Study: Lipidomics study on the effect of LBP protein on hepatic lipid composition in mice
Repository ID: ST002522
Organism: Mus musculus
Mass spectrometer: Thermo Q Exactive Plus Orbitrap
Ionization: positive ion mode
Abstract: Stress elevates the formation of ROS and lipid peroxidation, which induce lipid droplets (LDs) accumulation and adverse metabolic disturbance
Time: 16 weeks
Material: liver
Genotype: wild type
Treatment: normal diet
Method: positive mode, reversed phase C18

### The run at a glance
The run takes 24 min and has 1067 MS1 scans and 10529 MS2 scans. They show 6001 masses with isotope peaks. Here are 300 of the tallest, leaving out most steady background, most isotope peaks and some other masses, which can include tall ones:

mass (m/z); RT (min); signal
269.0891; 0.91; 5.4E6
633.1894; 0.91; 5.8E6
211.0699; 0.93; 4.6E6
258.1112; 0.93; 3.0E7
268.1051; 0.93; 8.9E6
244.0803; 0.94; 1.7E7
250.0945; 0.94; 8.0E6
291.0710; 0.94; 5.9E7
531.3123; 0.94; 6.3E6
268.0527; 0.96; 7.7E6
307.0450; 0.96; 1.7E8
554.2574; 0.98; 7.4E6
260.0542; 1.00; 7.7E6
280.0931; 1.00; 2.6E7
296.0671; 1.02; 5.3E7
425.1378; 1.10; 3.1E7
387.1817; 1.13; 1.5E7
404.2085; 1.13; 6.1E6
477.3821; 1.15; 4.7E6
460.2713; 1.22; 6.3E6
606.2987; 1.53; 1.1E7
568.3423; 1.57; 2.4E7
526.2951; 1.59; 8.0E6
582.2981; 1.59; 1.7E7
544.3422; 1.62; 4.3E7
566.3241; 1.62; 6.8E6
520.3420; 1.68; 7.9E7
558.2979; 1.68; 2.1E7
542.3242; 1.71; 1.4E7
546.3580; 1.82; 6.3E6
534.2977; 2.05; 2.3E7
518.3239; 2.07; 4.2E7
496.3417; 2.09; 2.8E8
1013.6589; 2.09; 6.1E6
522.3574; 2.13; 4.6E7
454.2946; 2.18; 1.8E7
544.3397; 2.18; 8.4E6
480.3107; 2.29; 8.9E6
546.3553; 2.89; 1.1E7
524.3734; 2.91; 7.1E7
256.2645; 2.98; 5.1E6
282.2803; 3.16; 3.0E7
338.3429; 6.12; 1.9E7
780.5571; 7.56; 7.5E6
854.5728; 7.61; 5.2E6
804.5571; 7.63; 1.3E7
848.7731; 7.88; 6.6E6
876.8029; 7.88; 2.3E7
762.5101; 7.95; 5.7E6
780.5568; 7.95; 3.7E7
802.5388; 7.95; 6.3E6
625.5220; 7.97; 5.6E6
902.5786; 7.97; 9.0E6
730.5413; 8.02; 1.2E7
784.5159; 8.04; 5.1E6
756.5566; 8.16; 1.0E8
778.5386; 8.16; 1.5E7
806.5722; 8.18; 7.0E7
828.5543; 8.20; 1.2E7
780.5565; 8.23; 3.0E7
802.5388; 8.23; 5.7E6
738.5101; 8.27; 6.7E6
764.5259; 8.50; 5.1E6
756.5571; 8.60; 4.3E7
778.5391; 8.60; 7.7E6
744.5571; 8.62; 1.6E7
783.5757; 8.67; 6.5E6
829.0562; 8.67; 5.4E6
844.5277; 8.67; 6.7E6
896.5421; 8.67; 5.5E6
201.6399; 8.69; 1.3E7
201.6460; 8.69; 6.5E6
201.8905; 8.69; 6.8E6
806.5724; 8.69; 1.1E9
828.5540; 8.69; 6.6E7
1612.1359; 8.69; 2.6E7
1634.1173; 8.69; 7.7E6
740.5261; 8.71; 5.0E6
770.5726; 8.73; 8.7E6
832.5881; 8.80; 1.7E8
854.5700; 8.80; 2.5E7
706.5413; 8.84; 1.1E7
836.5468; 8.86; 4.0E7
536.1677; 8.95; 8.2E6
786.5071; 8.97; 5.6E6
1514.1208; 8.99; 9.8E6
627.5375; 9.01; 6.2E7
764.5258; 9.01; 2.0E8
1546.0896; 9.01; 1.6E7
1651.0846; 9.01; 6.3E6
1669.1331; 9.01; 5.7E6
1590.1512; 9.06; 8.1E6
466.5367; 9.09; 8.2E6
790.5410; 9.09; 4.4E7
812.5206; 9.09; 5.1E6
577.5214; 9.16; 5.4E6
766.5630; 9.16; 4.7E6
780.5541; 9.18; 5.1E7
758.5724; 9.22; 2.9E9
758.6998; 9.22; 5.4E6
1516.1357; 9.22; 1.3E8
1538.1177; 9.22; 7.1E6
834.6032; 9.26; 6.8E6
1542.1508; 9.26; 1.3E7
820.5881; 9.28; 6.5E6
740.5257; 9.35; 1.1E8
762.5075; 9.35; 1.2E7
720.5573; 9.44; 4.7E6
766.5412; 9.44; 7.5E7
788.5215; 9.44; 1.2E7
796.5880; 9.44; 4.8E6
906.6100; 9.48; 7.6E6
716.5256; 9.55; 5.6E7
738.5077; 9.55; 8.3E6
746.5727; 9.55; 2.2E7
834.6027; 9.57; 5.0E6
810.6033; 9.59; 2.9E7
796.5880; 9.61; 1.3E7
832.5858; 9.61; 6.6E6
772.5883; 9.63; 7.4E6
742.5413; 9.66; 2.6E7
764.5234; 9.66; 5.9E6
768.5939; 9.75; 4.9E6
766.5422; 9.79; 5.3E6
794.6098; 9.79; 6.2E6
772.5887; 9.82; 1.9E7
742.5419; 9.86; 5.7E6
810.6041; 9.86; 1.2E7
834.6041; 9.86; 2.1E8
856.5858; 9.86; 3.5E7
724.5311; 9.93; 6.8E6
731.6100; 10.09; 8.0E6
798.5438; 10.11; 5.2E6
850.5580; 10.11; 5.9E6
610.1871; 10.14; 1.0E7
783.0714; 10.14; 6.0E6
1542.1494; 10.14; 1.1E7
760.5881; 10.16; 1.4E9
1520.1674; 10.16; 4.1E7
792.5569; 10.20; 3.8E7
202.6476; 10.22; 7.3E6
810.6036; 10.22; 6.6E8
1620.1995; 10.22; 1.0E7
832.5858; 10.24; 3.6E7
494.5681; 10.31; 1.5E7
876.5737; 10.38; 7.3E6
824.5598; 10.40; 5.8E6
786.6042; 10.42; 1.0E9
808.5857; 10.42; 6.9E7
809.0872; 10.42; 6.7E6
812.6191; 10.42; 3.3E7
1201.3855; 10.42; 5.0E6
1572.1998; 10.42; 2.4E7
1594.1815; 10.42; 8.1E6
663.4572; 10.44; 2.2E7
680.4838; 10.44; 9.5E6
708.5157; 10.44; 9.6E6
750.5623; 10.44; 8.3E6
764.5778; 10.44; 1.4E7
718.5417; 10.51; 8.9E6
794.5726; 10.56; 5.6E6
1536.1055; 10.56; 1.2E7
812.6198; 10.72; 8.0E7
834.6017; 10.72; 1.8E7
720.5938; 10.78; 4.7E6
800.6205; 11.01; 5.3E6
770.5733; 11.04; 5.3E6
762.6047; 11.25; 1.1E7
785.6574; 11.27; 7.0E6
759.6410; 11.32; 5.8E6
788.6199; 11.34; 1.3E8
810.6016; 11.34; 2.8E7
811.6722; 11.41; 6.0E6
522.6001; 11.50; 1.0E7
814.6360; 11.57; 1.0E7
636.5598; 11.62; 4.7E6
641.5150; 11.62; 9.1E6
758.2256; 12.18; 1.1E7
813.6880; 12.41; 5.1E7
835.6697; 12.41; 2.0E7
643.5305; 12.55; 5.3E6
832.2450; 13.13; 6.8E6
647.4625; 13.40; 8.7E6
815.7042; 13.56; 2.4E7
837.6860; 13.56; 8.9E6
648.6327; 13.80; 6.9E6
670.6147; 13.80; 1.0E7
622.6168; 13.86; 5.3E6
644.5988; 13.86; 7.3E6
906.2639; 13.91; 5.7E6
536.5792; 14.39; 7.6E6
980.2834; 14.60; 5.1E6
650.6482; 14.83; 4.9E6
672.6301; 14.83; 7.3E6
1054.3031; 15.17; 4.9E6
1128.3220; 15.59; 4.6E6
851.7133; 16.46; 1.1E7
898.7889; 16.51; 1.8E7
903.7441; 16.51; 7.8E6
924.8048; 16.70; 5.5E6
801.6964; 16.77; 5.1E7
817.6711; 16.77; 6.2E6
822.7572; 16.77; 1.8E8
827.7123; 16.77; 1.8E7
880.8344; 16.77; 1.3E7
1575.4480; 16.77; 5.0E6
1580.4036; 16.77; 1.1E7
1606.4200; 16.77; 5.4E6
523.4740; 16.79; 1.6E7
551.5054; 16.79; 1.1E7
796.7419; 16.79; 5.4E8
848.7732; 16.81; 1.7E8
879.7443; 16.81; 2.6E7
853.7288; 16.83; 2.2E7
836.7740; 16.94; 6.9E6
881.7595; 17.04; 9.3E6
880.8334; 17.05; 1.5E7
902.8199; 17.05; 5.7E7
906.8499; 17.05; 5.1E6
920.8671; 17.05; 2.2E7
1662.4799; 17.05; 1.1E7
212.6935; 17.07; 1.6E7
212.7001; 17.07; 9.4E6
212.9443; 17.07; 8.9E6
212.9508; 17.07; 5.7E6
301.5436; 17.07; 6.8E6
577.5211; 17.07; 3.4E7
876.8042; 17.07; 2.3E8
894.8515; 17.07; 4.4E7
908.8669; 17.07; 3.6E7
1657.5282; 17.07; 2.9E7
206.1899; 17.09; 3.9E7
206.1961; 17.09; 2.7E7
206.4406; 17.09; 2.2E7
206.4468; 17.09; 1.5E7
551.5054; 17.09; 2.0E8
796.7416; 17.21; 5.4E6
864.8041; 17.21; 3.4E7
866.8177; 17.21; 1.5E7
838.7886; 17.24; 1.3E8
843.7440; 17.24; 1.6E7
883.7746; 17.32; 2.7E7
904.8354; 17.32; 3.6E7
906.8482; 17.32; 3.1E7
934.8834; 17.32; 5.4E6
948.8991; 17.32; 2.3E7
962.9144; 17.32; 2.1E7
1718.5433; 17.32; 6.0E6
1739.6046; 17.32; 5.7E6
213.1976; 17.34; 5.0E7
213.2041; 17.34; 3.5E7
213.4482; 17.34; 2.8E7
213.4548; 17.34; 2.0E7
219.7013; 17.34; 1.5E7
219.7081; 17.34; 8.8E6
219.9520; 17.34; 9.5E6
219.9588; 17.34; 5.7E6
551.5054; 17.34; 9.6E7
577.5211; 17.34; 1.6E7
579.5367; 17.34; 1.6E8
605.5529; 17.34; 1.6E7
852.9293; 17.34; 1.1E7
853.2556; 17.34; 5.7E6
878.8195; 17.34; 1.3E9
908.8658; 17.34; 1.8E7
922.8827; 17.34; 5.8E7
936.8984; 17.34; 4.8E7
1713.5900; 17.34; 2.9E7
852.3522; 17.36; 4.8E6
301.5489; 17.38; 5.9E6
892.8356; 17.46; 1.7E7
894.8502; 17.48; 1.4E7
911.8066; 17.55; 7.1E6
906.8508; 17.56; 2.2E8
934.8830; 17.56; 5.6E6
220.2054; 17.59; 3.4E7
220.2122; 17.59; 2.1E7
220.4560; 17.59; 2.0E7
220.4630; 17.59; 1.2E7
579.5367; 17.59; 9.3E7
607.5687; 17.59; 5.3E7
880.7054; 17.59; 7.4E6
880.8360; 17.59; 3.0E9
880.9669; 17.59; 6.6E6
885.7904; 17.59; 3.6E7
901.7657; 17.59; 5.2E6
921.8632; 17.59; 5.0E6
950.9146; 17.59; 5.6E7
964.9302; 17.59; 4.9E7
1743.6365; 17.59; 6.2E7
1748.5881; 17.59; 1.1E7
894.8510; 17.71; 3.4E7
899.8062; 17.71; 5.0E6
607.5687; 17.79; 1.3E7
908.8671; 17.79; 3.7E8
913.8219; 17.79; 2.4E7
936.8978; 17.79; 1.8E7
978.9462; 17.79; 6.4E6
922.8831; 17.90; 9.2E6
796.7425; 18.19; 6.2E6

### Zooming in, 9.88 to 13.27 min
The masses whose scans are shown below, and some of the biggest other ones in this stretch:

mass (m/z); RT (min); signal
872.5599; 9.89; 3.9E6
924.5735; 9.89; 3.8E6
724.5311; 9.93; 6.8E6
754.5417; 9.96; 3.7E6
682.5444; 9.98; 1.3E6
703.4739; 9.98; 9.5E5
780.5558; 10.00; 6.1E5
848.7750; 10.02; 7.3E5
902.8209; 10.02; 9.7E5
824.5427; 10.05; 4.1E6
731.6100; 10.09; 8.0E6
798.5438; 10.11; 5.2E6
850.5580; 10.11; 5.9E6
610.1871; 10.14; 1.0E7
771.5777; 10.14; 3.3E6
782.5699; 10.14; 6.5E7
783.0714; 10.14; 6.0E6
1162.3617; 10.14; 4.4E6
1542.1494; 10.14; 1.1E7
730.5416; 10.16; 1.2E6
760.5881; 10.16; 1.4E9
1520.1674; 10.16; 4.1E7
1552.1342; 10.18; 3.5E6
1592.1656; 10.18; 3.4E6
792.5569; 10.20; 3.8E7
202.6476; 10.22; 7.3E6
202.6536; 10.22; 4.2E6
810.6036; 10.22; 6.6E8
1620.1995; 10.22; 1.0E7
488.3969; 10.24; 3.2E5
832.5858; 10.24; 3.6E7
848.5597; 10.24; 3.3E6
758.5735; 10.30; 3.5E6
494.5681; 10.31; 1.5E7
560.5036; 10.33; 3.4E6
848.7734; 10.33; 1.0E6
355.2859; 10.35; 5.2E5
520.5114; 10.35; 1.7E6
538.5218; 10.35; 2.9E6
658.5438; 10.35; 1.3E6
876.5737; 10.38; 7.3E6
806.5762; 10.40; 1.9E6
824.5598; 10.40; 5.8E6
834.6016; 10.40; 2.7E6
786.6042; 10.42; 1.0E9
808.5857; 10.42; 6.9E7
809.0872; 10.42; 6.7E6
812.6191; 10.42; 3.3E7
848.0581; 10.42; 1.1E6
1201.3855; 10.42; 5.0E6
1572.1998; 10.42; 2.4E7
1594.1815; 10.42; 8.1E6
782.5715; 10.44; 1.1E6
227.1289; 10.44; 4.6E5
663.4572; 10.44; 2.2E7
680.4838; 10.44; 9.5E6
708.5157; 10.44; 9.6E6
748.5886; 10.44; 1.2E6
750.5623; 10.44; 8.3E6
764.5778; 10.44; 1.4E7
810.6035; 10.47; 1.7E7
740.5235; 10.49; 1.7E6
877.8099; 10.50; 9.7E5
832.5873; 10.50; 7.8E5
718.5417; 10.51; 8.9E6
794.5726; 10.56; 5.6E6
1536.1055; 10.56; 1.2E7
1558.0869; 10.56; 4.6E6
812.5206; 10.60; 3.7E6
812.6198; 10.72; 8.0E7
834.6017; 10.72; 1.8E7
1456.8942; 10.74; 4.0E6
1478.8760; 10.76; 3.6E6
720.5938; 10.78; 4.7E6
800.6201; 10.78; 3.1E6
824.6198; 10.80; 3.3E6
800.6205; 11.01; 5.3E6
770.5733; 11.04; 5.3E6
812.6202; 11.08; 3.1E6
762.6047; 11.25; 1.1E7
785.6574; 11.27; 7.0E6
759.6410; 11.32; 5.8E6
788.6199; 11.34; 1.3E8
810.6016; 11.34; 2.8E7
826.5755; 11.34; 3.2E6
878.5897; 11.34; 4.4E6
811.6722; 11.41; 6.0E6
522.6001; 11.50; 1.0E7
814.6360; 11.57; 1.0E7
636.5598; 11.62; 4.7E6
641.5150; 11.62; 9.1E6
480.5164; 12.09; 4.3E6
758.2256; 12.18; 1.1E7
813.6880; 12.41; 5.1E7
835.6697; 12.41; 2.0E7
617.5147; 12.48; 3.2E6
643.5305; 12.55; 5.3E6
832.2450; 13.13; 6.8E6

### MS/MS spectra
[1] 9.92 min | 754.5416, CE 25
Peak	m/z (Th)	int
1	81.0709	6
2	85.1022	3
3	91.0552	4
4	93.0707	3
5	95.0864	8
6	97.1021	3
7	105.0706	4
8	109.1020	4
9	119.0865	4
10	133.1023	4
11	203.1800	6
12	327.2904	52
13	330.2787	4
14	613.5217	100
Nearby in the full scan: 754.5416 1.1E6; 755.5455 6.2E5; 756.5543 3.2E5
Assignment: PE 37:4, C42H76NO8P, [M+H]+; phosphatidylethanolamine by its class-specific fragments.
Fragment ions:
  81.0709: C6H9+
  91.0552: C7H7+
  95.0864: C7H11+
  119.0865: C9H11+

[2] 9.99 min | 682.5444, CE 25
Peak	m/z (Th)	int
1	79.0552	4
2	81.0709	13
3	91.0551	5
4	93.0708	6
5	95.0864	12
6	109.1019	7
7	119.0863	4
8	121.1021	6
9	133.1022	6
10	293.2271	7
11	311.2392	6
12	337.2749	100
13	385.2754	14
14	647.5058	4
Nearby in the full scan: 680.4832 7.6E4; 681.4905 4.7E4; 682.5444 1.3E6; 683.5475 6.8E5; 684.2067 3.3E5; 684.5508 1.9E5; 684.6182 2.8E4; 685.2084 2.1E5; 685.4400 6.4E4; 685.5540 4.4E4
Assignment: The fragments point to diacylglycerol: DG 18:2_22:6, C43H68O5, [M+NH4]+.
Fragment ions:
  79.0552: C6H7+
  81.0709: C6H9+
  91.0551: C7H7+
  93.0708: C7H9+
  95.0864: C7H11+
  109.1019: C8H13+
  121.1021: C9H13+
  133.1022: C10H13+
  311.2392: C22H31O+

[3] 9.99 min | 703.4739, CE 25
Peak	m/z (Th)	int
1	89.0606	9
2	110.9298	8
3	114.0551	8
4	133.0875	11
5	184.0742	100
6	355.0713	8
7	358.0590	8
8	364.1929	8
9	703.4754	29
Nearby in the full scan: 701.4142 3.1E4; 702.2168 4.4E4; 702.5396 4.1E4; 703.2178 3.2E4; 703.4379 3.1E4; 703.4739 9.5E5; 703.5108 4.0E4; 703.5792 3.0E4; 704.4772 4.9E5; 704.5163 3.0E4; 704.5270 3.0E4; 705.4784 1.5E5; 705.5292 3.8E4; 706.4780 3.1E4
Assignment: Appears at about the same time as scan 2, and the two masses fit one molecule, C43H68O5, as [M+NH4]+ there and [M+K]+ here. Without that clue: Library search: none. No confident formula. Fragments with one fitting formula: 133.0875 C6H13O3+, 89.0606 C4H9O2+.

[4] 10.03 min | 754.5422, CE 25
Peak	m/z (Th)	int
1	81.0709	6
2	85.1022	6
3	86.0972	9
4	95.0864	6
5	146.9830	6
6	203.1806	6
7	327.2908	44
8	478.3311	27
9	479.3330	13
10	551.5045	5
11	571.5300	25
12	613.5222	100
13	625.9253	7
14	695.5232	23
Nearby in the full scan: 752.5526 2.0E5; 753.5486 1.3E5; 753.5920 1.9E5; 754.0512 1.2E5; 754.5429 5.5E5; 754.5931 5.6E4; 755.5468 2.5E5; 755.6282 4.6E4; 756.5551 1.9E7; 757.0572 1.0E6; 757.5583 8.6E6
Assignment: C42H77NO8P+; most likely C42H76NO8P as [M+H]+. No structure assigned. (p = 0.96).
Fragment ions:
  81.0709: C6H9+
  85.1022: C6H13+
  86.0972: C5H12N+
  95.0864: C7H11+
  203.1806: C15H23+
  613.5222: C40H69O4+

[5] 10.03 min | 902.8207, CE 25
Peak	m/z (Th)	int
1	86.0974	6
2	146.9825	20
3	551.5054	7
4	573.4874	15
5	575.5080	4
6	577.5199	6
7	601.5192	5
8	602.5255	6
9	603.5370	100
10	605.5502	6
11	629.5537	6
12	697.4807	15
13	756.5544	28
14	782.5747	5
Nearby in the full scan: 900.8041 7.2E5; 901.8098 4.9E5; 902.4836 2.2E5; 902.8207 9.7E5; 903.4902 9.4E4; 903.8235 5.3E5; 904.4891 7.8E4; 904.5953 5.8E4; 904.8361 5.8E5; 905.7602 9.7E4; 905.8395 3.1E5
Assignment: Lipid: TG 54:3 (C57H104O6, [M+NH4]+).
Fragment ions:
  575.5080: C37H67O4+
  629.5537: C41H73O4+

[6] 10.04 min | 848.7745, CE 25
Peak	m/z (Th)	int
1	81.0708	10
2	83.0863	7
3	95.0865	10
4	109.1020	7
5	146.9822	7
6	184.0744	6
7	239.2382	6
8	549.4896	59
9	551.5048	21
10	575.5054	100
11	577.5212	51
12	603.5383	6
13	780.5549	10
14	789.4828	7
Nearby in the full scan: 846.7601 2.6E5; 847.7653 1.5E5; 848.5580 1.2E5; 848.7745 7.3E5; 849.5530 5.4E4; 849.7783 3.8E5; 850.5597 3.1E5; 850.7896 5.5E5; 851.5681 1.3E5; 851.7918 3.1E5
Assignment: triacylglycerol; TG 50:2; C53H98O6; [M+NH4]+.
Fragment ions:
  81.0708: C6H9+
  83.0863: C6H11+
  95.0865: C7H11+
  109.1020: C8H13+
  239.2382: C16H31O+
  603.5383: C39H71O4+

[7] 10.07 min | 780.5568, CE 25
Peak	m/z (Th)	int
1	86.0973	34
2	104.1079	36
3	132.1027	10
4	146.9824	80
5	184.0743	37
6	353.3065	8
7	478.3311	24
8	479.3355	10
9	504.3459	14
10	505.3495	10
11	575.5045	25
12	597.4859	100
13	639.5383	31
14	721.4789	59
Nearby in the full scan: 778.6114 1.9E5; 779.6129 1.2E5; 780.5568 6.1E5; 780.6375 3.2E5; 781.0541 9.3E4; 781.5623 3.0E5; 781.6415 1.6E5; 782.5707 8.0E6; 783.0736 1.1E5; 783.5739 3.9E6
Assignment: Composition C42H80NNaO8P+; not identified further. (p = 0.99).
Fragment ions:
  86.0973: C5H12N+
  104.1079: C5H14NO+
  132.1027: C6H14NO2+
  146.9824: C2H5NaO4P+
  353.3065: C20H42NaO3+
  478.3311: C22H50NNaO6P+
  504.3459: C24H52NNaO6P+
  575.5045: C35H68NaO4+

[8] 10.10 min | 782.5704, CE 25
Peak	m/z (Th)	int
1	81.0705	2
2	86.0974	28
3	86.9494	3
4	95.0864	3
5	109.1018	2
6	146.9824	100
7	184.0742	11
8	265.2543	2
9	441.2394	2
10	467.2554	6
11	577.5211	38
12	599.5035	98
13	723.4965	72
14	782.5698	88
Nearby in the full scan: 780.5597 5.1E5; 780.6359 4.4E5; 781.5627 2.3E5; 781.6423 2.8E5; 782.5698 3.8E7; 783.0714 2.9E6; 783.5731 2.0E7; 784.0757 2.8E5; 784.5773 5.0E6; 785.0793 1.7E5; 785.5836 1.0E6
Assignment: Composition C42H82NNaO8P+; not identified further. (p = 0.97).
Fragment ions:
  86.0974: C5H12N+
  146.9824: C2H5NaO4P+
  577.5211: C35H70NaO4+
  782.5698: C42H82NNaO8P+ (precursor)

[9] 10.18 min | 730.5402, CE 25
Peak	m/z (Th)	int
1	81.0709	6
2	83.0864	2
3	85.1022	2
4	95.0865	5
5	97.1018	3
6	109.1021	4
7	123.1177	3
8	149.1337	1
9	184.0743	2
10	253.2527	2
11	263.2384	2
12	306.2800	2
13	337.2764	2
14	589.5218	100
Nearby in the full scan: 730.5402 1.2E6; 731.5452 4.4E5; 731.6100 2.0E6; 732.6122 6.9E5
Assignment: Level 3: PE 35:2 | C40H76NO8P | [M+H]+.
Fragment ions:
  81.0709: C6H9+
  95.0865: C7H11+
  589.5218: C38H69O4+

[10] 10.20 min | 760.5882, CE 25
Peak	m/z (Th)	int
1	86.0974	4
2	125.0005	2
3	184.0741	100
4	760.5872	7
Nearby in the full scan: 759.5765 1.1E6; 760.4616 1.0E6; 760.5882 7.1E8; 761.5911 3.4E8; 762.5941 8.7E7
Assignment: Comes out with scan 8, and the two masses fit one molecule, C42H82NO8P, as [M+Na]+ there and [M+H]+ here. The ion is then C42H83NO8P+.
Fragment ions:
  184.0741: C5H15NO4P+
  760.5872: C42H83NO8P+ (precursor)

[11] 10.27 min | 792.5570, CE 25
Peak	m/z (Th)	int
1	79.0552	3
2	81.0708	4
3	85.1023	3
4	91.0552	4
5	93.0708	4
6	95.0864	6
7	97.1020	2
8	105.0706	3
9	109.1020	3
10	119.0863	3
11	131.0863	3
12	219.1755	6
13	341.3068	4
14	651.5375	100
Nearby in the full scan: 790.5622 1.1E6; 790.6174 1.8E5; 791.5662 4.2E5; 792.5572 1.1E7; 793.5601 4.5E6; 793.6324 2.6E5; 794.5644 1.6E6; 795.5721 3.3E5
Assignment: Level 3: PE 40:6 | C45H78NO8P | [M+H]+.
Fragment ions:
  91.0552: C7H7+
  95.0864: C7H11+
  219.1755: C15H23O+
  341.3068: C21H41O3+

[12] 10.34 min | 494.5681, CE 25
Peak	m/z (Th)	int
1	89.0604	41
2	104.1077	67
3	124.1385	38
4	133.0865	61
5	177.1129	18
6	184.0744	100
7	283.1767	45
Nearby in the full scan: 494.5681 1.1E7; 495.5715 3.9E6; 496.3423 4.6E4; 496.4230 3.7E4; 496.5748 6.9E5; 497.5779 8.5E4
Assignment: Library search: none. No confident formula. Fragments with one fitting formula: 104.1077 C5H14NO+, 89.0604 C4H9O2+. Possible markers: 104.1077 (choline), 89.0604 (polyethylene glycol unit).

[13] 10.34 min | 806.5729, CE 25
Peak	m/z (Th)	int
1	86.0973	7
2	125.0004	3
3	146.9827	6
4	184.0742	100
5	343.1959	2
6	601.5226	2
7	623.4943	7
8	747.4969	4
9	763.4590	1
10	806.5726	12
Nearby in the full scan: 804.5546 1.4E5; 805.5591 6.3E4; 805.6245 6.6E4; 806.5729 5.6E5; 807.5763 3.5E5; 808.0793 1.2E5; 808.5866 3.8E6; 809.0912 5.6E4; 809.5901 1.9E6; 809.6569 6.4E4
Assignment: C46H81NO8P+; most likely C46H80NO8P as [M+H]+. No structure assigned. (p = 0.92).
Fragment ions:
  86.0973: C5H12N+
  184.0742: C5H15NO4P+
  806.5726: C46H81NO8P+ (precursor)

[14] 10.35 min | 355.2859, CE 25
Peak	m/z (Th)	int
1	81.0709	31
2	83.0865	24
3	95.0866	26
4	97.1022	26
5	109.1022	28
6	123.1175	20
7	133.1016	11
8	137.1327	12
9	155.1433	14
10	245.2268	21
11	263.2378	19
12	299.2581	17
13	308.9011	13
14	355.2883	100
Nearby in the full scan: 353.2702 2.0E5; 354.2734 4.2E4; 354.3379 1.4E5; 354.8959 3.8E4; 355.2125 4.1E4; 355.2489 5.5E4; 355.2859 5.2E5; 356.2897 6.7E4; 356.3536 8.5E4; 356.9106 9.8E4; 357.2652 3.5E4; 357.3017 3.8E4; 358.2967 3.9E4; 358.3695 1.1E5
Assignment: Composition C21H39O4+; not identified further. (p = 1.00).
Fragment ions:
  81.0709: C6H9+
  83.0865: C6H11+
  95.0866: C7H11+
  97.1022: C7H13+
  109.1022: C8H13+
  123.1175: C9H15+
  133.1016: C10H13+
  137.1327: C10H17+
  355.2883: C21H39O4+ (precursor)

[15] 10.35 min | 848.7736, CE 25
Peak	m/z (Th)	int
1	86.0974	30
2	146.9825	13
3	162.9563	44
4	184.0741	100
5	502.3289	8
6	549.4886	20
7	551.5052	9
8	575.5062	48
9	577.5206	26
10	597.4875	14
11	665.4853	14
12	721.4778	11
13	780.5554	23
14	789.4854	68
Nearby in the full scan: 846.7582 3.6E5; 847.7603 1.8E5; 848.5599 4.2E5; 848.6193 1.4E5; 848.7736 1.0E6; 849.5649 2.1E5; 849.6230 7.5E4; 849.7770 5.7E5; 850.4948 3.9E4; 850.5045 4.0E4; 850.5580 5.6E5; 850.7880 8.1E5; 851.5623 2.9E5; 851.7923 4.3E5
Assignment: Formula only (level 4): ion C53H102NO6+; adduct uncertain.
Fragment ions:
  86.0974: C5H12N+
  575.5062: C37H67O4+

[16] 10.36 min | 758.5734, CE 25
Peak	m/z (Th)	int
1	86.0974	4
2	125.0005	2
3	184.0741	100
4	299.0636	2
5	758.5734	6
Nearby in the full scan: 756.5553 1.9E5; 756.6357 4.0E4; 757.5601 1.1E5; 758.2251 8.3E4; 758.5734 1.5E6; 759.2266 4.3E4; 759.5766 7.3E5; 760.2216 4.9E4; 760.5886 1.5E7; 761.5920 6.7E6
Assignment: [M+H]+ of PC 34:2, C42H80NO8P. (p = 0.99).
Fragment ions:
  184.0741: C5H15NO4P+
  758.5734: C42H81NO8P+ (precursor)

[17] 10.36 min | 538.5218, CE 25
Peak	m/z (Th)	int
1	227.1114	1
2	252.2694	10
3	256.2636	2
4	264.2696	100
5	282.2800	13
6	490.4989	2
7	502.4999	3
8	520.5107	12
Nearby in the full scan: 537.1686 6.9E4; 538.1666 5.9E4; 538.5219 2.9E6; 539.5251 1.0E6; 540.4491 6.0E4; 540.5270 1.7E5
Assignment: Level 3: Cer 18:1;O2/16:0 | C34H67NO3 | [M+H]+.

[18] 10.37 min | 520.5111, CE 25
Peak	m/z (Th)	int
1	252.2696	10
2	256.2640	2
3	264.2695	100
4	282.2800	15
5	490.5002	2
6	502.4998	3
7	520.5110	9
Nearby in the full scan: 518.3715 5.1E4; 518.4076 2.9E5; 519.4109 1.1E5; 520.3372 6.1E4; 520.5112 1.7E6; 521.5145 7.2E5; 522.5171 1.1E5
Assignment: Elutes with scan 17, and the two masses fit one molecule, C34H67NO3, as [M+H]+ there and [M+H-H2O]+ here. The fragments point to ceramide: Cer 18:1;O2/16:0, C34H67NO3, [M+H-H2O]+.

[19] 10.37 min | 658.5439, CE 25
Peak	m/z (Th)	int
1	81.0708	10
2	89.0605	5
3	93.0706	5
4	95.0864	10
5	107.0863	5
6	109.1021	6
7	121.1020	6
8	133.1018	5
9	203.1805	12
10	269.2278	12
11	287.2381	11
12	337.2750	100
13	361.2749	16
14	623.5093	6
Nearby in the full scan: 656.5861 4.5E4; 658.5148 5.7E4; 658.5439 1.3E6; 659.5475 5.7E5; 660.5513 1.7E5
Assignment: diacylglycerol; DG 18:2_20:4; C41H68O5; [M+NH4]+.
Fragment ions:
  81.0708: C6H9+
  93.0706: C7H9+
  95.0864: C7H11+
  107.0863: C8H11+
  109.1021: C8H13+
  121.1020: C9H13+
  133.1018: C10H13+
  203.1805: C15H23+
  269.2278: C20H29+
  623.5093: C41H67O4+ loss of H2O + NH3

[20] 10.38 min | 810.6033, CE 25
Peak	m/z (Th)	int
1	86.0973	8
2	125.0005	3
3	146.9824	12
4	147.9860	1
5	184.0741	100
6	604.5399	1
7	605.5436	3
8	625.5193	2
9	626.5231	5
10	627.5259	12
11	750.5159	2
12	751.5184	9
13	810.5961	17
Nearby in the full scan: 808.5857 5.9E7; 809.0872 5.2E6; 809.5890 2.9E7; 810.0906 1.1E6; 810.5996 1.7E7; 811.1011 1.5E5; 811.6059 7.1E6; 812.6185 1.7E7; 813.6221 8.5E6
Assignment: C46H85NO8P+; most likely C46H84NO8P as [M+H]+. No structure assigned. (p = 0.92). Likely class: Glycerophospholipids.
Fragment ions:
  86.0973: C5H12N+
  184.0741: C5H15NO4P+

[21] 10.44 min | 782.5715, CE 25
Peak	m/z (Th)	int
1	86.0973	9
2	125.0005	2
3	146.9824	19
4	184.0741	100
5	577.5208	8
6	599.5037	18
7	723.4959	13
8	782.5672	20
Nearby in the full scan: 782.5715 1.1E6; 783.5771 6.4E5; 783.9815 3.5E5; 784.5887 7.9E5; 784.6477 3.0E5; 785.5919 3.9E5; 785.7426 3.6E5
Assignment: Composition C42H82NNaO8P+; not identified further. (p = 0.97).
Fragment ions:
  86.0973: C5H12N+
  146.9824: C2H5NaO4P+
  577.5208: C35H70NaO4+
  782.5672: C42H82NNaO8P+ (precursor)

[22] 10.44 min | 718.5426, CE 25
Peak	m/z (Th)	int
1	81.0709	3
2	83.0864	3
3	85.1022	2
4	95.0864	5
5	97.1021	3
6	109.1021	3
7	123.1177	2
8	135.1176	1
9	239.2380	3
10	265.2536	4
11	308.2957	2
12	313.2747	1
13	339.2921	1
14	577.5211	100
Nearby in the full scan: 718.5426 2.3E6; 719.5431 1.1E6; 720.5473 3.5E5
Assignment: Level 3: PE 34:1 | C39H76NO8P | [M+H]+.
Fragment ions:
  95.0864: C7H11+

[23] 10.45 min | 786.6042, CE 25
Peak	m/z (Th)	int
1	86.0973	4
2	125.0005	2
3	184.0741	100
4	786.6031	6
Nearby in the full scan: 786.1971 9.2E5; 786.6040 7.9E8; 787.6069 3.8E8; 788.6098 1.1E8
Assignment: Composition C44H85NO8P+; not identified further. (p = 1.00).
Fragment ions:
  86.0973: C5H12N+
  184.0741: C5H15NO4P+
  786.6031: C44H85NO8P+ (precursor)

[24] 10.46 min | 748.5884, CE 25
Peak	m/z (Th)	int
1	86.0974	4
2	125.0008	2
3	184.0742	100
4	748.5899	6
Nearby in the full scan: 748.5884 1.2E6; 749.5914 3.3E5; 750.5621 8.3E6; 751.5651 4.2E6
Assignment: C41H83NO8P+; most likely C41H82NO8P as [M+H]+. No structure assigned. (p = 0.99). Likely class: Glycerophospholipids.
Fragment ions:
  184.0742: C5H15NO4P+
  748.5899: C41H83NO8P+ (precursor)

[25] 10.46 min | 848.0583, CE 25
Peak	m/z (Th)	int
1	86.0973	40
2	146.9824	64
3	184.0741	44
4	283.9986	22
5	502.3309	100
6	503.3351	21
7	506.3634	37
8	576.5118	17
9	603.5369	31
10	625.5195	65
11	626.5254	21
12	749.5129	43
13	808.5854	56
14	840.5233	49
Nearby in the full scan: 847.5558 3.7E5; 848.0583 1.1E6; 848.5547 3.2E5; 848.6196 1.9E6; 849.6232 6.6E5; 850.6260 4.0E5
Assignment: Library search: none. No confident formula. Fragments with one fitting formula: 86.0973 C5H12N+.

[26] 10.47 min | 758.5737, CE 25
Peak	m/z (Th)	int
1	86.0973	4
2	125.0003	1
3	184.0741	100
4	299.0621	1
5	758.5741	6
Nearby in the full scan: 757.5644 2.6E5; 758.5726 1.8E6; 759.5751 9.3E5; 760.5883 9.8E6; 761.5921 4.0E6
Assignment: [M+H]+ of PC 34:2, C42H80NO8P. (p = 0.99).
Fragment ions:
  184.0741: C5H15NO4P+
  758.5741: C42H81NO8P+ (precursor)

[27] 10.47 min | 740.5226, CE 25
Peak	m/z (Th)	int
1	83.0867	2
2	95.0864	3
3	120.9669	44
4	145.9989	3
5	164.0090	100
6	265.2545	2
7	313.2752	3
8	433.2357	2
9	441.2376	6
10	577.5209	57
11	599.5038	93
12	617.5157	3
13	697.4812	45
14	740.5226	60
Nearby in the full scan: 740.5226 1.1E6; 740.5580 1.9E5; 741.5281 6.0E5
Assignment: Elutes with scan 22, and together they fit one molecule, C39H76NO8P, as [M+H]+ there and [M+Na]+ here. The ion is then C39H76NNaO8P+.
Fragment ions:
  164.0090: C2H8NNaO4P+
  577.5209: C35H70NaO4+
  599.5038: C37H68NaO4+
  697.4812: C37H71NaO8P+ loss of C2H5N
  740.5226: C39H76NNaO8P+ (precursor)

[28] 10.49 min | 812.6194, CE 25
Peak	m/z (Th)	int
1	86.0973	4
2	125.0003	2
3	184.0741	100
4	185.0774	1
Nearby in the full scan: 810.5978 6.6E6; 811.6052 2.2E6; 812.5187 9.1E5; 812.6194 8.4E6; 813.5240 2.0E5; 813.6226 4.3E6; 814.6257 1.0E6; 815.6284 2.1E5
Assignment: [M+H]+ of PC 38:3, C46H86NO8P. (p = 0.96).
Fragment ions:
  86.0973: C5H12N+
  184.0741: C5H15NO4P+

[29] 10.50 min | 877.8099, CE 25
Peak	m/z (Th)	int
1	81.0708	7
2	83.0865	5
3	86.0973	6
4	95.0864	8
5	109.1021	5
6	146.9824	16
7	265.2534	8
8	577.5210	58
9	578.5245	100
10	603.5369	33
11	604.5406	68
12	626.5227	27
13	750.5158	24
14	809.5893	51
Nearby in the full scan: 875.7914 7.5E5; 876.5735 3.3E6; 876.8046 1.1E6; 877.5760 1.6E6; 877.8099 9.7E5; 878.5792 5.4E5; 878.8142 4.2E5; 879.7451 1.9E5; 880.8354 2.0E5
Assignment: Composition C55H106NO6+; not identified further. The selected precursor is its M+1 isotope peak. The spectrum may be mixed.

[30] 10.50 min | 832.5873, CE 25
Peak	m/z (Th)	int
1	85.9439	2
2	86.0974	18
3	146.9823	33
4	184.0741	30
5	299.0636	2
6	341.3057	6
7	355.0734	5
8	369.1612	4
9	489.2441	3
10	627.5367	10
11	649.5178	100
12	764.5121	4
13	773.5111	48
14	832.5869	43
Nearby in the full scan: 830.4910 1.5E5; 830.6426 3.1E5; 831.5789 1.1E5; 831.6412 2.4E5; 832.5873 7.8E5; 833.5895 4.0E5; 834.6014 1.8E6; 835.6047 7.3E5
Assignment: C46H84NNaO8P+; most likely C46H84NO8P as [M+Na]+. No structure assigned. (p = 0.96).
Fragment ions:
  86.0974: C5H12N+
  146.9823: C2H5NaO4P+
  627.5367: C39H72NaO4+
  832.5869: C46H84NNaO8P+ (precursor)

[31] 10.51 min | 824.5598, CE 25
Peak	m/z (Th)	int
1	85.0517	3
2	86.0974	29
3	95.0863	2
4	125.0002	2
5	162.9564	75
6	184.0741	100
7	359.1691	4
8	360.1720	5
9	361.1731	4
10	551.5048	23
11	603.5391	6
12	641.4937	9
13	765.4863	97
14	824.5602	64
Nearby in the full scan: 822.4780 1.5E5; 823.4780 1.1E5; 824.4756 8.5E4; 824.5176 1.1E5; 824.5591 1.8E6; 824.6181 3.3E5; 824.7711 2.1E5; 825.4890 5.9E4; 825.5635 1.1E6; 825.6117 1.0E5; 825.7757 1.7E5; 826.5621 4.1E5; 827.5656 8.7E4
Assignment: Comes out with scan 23, and the two masses fit one molecule, C44H84NO8P, as [M+H]+ there and [M+K]+ here. [M+K]+ of PC 36:2, C44H84NO8P. Another ion of the same compound would help confirm this. (p = 0.90).
Fragment ions:
  86.0974: C5H12N+
  162.9564: C2H5KO4P+
  360.1720: C15H32KNO4P+
  603.5391: C39H71O4+
  824.5602: C44H84KNO8P+ (precursor)

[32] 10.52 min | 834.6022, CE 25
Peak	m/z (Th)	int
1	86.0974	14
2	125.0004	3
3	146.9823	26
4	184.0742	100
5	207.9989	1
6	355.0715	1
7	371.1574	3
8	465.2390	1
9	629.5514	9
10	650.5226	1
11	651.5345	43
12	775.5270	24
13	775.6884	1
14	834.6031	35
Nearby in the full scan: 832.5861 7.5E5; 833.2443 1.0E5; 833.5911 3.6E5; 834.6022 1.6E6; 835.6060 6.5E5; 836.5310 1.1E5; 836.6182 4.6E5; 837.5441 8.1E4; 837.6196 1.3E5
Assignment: Elutes with scan 28, and together they fit one molecule, C46H86NO8P, as [M+H]+ there and [M+Na]+ here. From this scan alone: [M+H]+ of PC 40:6, C48H84NO8P. (p = 0.94).
Fragment ions:
  86.0974: C5H12N+
  184.0742: C5H15NO4P+
  834.6031: C48H85NO8P+ (precursor)

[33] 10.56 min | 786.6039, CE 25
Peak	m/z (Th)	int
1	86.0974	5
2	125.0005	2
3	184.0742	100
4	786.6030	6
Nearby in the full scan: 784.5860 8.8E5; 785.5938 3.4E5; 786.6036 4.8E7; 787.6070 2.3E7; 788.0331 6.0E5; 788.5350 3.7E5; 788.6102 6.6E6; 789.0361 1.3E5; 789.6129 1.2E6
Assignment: Elutes with scan 31, and together they fit one molecule, C44H84NO8P, as [M+K]+ there and [M+H]+ here. So this ion is probably C44H85NO8P+.
Fragment ions:
  86.0974: C5H12N+
  184.0742: C5H15NO4P+
  786.6030: C44H85NO8P+ (precursor)

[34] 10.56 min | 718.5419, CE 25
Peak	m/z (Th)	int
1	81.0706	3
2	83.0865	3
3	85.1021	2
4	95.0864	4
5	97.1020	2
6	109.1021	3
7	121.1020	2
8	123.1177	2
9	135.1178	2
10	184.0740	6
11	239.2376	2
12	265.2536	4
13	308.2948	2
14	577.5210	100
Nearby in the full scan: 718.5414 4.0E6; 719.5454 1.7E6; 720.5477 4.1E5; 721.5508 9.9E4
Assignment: Composition C39H77NO8P+; not identified further.

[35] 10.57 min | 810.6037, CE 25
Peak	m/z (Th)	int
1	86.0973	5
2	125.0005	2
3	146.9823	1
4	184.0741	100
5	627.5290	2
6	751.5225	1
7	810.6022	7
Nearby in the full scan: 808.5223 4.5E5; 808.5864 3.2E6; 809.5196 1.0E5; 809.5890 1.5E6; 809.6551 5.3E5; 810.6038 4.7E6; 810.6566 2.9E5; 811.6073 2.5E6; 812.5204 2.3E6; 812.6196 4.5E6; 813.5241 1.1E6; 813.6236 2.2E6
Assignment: Level 3: PC 38:4 | C46H84NO8P | [M+H]+. Only the total of carbons and double bonds is known.
Fragment ions:
  86.0973: C5H12N+
  184.0741: C5H15NO4P+
  810.6022: C46H85NO8P+ (precursor)

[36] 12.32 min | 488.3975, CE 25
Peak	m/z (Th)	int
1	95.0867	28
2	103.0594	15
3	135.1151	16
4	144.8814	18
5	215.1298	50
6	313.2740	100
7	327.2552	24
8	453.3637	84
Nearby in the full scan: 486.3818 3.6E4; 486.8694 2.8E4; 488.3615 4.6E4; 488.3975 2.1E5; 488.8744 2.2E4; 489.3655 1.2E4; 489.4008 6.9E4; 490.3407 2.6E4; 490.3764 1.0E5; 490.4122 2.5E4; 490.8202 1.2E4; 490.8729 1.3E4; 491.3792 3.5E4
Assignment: Composition C27H54NO6+; not identified further. This scan alone may not settle the call.

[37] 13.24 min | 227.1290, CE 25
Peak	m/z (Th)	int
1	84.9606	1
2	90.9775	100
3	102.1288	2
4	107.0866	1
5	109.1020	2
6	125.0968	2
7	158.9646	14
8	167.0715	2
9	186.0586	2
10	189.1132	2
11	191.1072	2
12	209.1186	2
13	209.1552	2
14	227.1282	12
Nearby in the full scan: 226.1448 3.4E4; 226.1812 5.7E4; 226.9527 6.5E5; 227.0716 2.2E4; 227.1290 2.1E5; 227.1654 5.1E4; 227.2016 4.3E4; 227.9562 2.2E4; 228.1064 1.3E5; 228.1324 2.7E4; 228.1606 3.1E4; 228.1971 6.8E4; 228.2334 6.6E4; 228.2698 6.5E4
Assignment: Ion formula probably C12H19O4+. Possibly formed in the source. Much of the strong signal is not assigned to this ion. The spectrum may be mixed.

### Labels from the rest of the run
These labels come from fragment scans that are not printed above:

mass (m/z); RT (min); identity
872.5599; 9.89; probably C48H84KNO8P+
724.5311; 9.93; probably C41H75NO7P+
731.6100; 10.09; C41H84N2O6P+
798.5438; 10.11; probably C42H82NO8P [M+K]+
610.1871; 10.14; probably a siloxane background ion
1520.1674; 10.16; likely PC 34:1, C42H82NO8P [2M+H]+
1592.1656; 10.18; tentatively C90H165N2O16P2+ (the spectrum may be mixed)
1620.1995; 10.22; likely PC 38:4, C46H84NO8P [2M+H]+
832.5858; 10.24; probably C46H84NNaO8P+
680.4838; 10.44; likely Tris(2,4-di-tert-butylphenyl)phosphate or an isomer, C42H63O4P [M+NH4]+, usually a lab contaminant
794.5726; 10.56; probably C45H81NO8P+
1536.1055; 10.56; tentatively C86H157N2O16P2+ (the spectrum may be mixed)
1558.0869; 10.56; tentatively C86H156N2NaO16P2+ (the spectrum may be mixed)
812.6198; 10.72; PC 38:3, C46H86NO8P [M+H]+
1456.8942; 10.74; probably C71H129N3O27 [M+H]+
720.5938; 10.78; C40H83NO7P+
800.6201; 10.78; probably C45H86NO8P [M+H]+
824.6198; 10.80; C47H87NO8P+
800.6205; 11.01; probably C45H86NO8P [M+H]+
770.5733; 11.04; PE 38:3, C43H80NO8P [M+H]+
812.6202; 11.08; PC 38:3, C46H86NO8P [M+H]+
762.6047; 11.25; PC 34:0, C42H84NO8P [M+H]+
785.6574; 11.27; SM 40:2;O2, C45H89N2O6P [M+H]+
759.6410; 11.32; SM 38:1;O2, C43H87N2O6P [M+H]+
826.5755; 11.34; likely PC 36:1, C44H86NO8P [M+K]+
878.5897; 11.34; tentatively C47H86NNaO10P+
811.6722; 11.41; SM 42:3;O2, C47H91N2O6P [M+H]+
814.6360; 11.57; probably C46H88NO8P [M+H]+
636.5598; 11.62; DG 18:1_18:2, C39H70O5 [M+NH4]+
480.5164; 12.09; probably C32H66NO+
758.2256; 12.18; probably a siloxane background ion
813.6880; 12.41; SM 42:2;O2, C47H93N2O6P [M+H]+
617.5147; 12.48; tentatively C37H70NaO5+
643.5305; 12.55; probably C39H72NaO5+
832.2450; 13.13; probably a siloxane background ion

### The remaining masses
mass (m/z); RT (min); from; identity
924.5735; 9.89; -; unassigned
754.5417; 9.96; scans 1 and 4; PE 37:4, C42H76NO8P [M+H]+
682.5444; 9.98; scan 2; DG 18:2_22:6, C43H68O5 [M+NH4]+
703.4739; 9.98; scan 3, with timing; probably [M+K]+ of the molecule that gives 682.5444 (DG 18:2_22:6)
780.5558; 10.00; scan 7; C42H80NNaO8P+
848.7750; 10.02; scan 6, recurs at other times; TG 50:2, C53H98O6 [M+NH4]+ (perhaps background, or a peak's tail)
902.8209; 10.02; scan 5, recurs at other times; TG 54:3, C57H104O6 [M+NH4]+ (perhaps background, or a peak's tail)
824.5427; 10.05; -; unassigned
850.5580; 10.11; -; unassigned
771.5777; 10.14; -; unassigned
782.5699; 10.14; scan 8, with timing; probably [M+Na]+ of the molecule that gives 1520.1674 (likely PC 34:1)
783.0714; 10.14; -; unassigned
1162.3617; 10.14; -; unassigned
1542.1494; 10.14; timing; probably [2M+Na]+ of the molecule that gives 1520.1674 (likely PC 34:1)
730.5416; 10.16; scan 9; PE 35:2, C40H76NO8P [M+H]+
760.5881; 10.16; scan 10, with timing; probably [M+H]+ of the molecule that gives 1520.1674 (likely PC 34:1)
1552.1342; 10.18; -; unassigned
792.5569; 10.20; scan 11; PE 40:6, C45H78NO8P [M+H]+
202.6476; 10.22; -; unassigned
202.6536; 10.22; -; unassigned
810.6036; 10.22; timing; probably [M+H]+ of the molecule that gives 1620.1995 (likely PC 38:4)
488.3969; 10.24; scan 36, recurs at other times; probably C27H54NO6+ (perhaps background, or a peak's tail)
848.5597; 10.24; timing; probably [M+K]+ of the molecule that gives 832.5858 (C46H84NO8P)
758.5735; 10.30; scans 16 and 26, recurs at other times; PC 34:2, C42H80NO8P [M+H]+ (perhaps background, or a peak's tail)
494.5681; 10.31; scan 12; unassigned
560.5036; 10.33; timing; probably [M+Na]+ of the molecule that gives 538.5218 (Cer 18:1;O2/16:0)
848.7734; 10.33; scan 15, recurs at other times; C53H102NO6+ (perhaps background, or a peak's tail)
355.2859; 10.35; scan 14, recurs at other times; C21H39O4+ (perhaps background, or a peak's tail)
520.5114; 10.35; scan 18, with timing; probably [M+H-H2O]+ of the molecule that gives 538.5218 (Cer 18:1;O2/16:0)
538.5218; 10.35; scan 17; Cer 18:1;O2/16:0, C34H67NO3 [M+H]+
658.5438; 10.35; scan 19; DG 18:2_20:4, C41H68O5 [M+NH4]+
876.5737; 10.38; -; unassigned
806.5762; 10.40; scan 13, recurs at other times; probably C46H80NO8P [M+H]+ (perhaps background, or a peak's tail)
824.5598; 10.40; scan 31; likely PC 36:2, C44H84NO8P [M+K]+
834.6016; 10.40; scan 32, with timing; PC 40:6, C48H84NO8P [M+H]+, though it may just be [M+Na]+ of the molecule that gives 812.6191 (PC 38:3)
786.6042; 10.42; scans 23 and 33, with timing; probably [M+H]+ of the molecule that gives 824.5598 (likely PC 36:2)
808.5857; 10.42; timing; probably [M+Na]+ of the molecule that gives 824.5598 (likely PC 36:2)
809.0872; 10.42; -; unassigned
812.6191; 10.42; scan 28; PC 38:3, C46H86NO8P [M+H]+
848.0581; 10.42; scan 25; unassigned
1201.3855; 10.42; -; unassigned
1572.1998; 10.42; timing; probably [2M+H]+ of the molecule that gives 824.5598 (likely PC 36:2)
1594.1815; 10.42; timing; probably [2M+Na]+ of the molecule that gives 824.5598 (likely PC 36:2)
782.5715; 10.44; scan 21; C42H82NNaO8P+
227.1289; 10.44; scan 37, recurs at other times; tentatively C12H19O4+ (the spectrum may be mixed) (perhaps background, or a peak's tail)
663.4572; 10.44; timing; probably [M+H]+ of the molecule that gives 680.4838 (likely Tris(2,4-di-tert-butylphenyl)phosphate or an isomer), usually a lab contaminant
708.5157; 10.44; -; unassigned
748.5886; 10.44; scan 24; probably C41H82NO8P [M+H]+
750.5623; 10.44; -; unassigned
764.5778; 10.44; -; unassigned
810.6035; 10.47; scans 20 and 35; PC 38:4, C46H84NO8P [M+H]+
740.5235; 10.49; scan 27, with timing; probably [M+Na]+ of the molecule that gives 718.5417 (PE 34:1)
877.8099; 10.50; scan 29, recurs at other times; perhaps an isotope peak of C55H106NO6+ (perhaps background, or a peak's tail)
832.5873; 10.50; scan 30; probably C46H84NO8P [M+Na]+
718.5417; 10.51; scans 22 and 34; PE 34:1, C39H76NO8P [M+H]+
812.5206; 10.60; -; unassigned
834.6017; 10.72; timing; probably [M+Na]+ of the molecule that gives 812.6198 (PC 38:3)
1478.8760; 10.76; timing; probably [M+Na]+ of the molecule that gives 1456.8942 (C71H129N3O27)
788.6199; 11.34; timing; probably [M+H]+ of the molecule that gives 826.5755 (likely PC 36:1)
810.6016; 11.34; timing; probably [M+Na]+ of the molecule that gives 826.5755 (likely PC 36:1)
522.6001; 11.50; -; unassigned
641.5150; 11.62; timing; probably [M+Na]+ of the molecule that gives 636.5598 (DG 18:1_18:2)
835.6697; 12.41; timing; probably [M+Na]+ of the molecule that gives 813.6880 (SM 42:2;O2)

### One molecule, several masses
- At 9.98 min, 2 masses probably come from one molecule, DG 18:2_22:6 (C43H68O5): 682.5444 [M+NH4]+ and 703.4739 [M+K]+.
- At 10.16 min, 4 masses probably come from one molecule, likely PC 34:1 (C42H82NO8P): 1520.1674 [2M+H]+, 760.5881 [M+H]+, 782.5699 [M+Na]+ and 1542.1494 [2M+Na]+.
- At 10.22 min, 2 masses probably come from one molecule, likely PC 38:4 (C46H84NO8P): 1620.1995 [2M+H]+ and 810.6036 [M+H]+.
- At 10.24 min, 2 masses probably come from one molecule, C46H84NO8P: 832.5858 [M+Na]+ and 848.5597 [M+K]+.
- At 10.35 min, 3 masses probably come from one molecule, Cer 18:1;O2/16:0 (C34H67NO3): 538.5218 [M+H]+, 560.5036 [M+Na]+ and 520.5114 [M+H-H2O]+.
- At 10.40 min, 5 masses probably come from one molecule, likely PC 36:2 (C44H84NO8P): 824.5598 [M+K]+, 786.6042 [M+H]+, 808.5857 [M+Na]+, 1572.1998 [2M+H]+ and 1594.1815 [2M+Na]+.
- At 10.44 min, 2 masses probably come from one molecule, likely Tris(2,4-di-tert-butylphenyl)phosphate or an isomer (C42H63O4P), usually a lab contaminant: 680.4838 [M+NH4]+ and 663.4572 [M+H]+.
- At 10.51 min, 2 masses probably come from one molecule, PE 34:1 (C39H76NO8P): 718.5417 [M+H]+ and 740.5235 [M+Na]+.
- At 10.72 min, 2 masses probably come from one molecule, PC 38:3 (C46H86NO8P): 812.6198 [M+H]+ and 834.6017 [M+Na]+.
- At 10.74 min, 2 masses probably come from one molecule, C71H129N3O27: 1456.8942 [M+H]+ and 1478.8760 [M+Na]+.
- At 11.34 min, 3 masses probably come from one molecule, likely PC 36:1 (C44H86NO8P): 826.5755 [M+K]+, 788.6199 [M+H]+ and 810.6016 [M+Na]+.
- At 11.62 min, 2 masses probably come from one molecule, DG 18:1_18:2 (C39H70O5): 636.5598 [M+NH4]+ and 641.5150 [M+Na]+.
- At 12.41 min, 2 masses probably come from one molecule, SM 42:2;O2 (C47H93N2O6P): 813.6880 [M+H]+ and 835.6697 [M+Na]+.